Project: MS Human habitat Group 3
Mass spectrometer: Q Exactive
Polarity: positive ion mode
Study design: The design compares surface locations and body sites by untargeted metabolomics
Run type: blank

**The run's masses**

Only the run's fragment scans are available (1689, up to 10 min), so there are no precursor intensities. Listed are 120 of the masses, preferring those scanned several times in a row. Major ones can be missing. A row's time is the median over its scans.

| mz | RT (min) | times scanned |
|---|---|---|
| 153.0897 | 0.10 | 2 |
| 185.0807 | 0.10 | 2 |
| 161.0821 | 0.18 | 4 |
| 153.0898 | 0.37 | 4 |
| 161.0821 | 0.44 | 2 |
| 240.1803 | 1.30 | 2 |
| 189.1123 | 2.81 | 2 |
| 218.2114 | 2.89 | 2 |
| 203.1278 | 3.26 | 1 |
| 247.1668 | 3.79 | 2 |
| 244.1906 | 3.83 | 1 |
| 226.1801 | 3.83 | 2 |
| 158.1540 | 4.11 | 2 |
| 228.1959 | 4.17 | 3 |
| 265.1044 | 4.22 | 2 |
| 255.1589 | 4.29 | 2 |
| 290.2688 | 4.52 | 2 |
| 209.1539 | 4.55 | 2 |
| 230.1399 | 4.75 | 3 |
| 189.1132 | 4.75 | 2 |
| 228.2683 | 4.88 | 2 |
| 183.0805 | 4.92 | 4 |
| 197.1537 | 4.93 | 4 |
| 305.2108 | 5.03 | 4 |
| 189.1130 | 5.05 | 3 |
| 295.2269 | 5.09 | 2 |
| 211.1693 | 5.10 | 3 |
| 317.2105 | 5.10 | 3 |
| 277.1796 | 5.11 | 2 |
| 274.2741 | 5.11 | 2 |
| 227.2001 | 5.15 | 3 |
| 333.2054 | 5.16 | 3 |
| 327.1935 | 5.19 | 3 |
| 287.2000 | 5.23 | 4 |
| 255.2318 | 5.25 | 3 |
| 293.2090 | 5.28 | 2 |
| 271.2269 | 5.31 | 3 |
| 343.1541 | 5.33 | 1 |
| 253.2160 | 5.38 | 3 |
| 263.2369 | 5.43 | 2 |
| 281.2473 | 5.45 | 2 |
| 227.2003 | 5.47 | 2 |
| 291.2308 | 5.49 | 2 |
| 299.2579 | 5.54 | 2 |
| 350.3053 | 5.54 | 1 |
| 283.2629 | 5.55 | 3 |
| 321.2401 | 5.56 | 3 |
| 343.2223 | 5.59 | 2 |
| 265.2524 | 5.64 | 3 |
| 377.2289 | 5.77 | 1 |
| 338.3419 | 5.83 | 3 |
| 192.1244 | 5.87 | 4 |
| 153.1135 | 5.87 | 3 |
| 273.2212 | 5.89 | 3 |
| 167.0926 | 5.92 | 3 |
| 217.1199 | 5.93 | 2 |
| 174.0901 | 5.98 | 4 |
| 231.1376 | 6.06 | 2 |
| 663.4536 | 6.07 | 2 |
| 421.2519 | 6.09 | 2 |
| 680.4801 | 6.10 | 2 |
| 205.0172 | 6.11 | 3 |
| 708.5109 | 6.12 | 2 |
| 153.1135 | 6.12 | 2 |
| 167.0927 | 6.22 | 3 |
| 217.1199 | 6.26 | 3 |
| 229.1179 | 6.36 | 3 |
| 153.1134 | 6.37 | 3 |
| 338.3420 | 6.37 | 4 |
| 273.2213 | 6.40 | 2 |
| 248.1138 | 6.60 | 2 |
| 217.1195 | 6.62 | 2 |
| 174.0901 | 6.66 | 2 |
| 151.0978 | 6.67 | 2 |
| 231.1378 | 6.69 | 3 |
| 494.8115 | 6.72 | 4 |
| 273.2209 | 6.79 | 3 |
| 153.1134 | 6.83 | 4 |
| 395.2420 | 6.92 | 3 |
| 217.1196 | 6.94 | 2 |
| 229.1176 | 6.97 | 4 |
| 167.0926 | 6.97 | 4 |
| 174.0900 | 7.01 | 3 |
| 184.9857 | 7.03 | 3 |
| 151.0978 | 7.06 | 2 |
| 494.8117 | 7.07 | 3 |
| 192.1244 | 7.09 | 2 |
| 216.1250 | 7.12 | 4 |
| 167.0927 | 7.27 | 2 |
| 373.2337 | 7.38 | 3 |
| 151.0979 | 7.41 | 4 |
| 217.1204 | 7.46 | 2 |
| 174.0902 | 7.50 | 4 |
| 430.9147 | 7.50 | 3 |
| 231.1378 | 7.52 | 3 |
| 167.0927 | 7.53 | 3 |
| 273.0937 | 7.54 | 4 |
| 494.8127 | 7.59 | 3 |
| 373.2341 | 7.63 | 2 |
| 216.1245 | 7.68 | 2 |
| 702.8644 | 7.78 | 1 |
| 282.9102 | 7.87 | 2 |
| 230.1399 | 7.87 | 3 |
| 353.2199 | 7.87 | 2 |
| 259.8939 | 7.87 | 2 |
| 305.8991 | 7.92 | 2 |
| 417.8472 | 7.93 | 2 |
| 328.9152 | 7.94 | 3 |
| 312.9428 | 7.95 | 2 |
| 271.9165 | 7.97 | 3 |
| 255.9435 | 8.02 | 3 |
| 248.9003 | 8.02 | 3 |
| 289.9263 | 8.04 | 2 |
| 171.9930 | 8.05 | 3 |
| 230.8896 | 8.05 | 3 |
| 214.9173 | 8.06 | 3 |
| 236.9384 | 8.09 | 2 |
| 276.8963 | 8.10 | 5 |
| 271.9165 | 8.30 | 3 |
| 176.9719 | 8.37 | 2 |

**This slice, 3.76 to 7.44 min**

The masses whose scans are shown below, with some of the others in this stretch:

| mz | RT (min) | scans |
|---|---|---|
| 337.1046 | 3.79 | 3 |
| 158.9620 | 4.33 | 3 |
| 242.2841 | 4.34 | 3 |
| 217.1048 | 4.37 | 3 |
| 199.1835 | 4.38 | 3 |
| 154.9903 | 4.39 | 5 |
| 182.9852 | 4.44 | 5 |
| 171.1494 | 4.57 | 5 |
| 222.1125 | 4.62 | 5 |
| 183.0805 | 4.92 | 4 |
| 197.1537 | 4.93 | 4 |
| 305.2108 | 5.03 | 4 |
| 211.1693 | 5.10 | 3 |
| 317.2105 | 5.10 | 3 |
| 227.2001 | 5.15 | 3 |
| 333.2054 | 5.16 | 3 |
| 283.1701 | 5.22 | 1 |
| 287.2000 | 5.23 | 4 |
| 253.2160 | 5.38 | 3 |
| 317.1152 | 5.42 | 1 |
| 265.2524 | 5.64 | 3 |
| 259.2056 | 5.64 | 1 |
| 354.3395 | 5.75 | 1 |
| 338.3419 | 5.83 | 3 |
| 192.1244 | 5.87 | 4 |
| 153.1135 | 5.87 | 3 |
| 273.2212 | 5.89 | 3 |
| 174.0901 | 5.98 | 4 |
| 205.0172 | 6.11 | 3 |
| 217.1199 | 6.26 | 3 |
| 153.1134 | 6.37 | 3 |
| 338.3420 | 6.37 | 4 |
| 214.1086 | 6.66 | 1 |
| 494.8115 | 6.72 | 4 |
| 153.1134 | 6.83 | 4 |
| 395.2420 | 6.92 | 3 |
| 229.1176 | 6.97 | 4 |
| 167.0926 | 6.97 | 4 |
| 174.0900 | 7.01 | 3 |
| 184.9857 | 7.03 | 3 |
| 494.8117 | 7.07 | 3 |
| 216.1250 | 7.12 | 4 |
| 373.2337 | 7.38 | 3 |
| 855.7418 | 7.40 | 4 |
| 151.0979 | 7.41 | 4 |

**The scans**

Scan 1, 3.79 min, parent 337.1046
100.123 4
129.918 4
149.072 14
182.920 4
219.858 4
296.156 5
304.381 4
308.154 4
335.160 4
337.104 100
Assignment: Ion formula C18H18NaO5+; adduct and structure open. This ion alone may not settle the call.

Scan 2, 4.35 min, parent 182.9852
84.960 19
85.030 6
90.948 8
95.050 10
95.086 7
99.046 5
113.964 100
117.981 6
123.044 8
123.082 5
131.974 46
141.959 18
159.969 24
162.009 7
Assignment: Reads as inorganic or metal-containing ion.

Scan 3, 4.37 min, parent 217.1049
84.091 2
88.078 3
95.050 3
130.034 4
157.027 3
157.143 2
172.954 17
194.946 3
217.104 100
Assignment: Reads as inorganic or metal-containing ion. This scan alone may not settle the call.

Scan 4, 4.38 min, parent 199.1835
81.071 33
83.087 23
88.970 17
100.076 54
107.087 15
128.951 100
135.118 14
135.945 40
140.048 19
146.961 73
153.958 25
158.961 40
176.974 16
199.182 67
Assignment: Formula: undetermined. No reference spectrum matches.

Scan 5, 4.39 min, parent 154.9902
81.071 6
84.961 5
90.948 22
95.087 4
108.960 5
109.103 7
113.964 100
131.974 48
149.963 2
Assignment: Likely iron adduct ion: FeC4H7N2O+.

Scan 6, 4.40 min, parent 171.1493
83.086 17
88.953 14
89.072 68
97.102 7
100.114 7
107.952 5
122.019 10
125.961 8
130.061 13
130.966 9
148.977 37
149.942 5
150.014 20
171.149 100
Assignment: C9H19N2O+; most likely C9H18N2O as [M+H]+. No structure assigned.

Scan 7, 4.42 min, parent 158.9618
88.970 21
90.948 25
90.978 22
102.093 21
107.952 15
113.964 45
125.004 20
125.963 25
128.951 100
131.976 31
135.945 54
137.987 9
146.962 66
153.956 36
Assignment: Reads as salt cluster ion.

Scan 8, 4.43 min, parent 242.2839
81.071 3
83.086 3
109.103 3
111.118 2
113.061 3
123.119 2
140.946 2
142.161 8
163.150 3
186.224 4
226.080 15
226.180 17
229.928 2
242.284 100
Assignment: Tentative composition C16H36N+.

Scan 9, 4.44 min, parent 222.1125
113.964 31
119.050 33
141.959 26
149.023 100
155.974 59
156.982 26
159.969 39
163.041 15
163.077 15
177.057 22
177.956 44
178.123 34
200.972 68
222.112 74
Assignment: Ion formula C12H16NO3+; adduct and structure open. This scan alone may not settle the call. Much of the strong signal is not assigned to this ion.

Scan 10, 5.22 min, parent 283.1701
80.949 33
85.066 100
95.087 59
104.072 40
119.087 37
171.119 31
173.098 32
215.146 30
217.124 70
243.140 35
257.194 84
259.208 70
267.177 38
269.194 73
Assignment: Formula: undetermined. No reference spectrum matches.

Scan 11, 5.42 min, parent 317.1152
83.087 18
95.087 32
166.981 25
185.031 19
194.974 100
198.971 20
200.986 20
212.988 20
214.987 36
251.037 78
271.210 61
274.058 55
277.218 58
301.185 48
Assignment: Formula: undetermined. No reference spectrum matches.

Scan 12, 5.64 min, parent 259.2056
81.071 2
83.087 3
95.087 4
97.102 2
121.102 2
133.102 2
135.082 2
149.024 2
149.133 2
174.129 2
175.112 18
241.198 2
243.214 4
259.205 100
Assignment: C18H27O+; most likely C18H26O as [M+H]+. No structure assigned.
Annotated peaks:
- 81.071 C6H9+ (loss of C12H18O)
- 83.087 C6H11+ (loss of C12H16O)
- 97.102 C7H13+ (loss of C11H14O)
- 121.102 C9H13+ (loss of C9H14O)
- 133.102 C10H13+ (loss of C8H14O)
- 149.133 C11H17+ (loss of C7H10O)
- 175.112 C12H15O+ (loss of C6H12)
- 259.205 C18H27O+ (precursor)

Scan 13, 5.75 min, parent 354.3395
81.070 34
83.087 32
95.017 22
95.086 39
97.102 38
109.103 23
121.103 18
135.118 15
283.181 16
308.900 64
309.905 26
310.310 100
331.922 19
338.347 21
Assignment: Small ions: 97.102 C7H13+, 95.086 C7H11+, 81.070 C6H9+. Formula: undetermined. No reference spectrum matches.

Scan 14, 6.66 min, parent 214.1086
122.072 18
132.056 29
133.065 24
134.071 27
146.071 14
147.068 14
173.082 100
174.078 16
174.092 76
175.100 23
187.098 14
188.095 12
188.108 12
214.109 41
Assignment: Tentative composition C11H12N5+. This spectrum alone may not be enough to confirm it.
Annotated peaks:
- 122.072 C6H8N3+ (loss of C5H4N2)
- 132.056 C7H6N3+ (loss of C4H6N2)
- 134.071 C7H8N3+ (loss of C4H4N2)
- 146.071 C8H8N3+ (loss of C3H4N2)
- 173.082 C9H9N4+ (loss of C2H3N)
- 174.078 C8H8N5+ (loss of C3H4)
- 187.098 C10H11N4+ (loss of HCN)
- 188.095 C9H10N5+ (loss of C2H2)
- 214.109 C11H12N5+ (precursor)

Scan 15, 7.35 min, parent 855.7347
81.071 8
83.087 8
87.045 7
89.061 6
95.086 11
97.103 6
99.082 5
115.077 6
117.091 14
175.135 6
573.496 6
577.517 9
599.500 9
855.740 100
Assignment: Tentative composition C53H98NaO6+.

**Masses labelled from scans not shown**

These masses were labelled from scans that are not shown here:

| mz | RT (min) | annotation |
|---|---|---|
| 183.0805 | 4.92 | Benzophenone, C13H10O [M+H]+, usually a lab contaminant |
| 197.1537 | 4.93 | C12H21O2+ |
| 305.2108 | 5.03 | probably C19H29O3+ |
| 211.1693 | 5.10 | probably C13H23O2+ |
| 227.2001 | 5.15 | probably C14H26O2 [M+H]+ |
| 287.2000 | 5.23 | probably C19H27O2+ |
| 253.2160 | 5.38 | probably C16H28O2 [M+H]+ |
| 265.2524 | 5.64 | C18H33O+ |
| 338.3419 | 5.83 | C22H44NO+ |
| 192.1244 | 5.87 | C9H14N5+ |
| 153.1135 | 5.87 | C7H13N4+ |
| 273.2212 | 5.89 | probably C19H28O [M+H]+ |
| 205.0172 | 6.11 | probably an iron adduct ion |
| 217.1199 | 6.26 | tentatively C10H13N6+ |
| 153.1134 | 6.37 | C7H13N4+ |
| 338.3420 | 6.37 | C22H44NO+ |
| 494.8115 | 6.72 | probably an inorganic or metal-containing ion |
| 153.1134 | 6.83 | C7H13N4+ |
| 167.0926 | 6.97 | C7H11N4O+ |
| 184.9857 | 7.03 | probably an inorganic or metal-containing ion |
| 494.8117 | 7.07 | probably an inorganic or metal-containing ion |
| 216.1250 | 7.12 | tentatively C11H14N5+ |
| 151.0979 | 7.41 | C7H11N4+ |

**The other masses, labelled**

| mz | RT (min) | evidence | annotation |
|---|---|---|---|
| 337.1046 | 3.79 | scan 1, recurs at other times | probably C18H18NaO5+ (perhaps background, or a peak's tail) |
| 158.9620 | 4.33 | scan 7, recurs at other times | probably a salt cluster ion (perhaps background, or a peak's tail) |
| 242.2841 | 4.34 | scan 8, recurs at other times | tentatively C16H36N+ (perhaps background, or a peak's tail) |
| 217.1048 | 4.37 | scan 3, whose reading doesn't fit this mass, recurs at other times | unassigned (perhaps background, or a peak's tail) |
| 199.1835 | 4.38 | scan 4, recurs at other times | unassigned (perhaps background, or a peak's tail) |
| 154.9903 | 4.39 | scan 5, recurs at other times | probably an iron adduct ion (perhaps background, or a peak's tail) |
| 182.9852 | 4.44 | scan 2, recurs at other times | probably an inorganic or metal-containing ion (perhaps background, or a peak's tail) |
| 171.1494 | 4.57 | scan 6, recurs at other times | probably C9H18N2O [M+H]+ (perhaps background, or a peak's tail) |
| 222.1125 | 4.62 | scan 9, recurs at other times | probably C12H16NO3+ (the spectrum may be mixed) (perhaps background, or a peak's tail) |
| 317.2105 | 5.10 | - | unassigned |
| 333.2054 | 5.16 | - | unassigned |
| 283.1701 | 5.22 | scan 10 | unassigned |
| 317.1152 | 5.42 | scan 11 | unassigned |
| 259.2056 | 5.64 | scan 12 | probably C18H26O [M+H]+ |
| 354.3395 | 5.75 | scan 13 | unassigned |
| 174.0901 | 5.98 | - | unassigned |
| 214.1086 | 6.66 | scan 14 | tentatively C11H12N5+ |
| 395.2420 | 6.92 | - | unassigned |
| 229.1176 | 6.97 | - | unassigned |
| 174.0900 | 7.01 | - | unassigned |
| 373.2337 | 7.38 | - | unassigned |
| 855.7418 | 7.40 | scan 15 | perhaps an isotope peak of C53H98NaO6+ |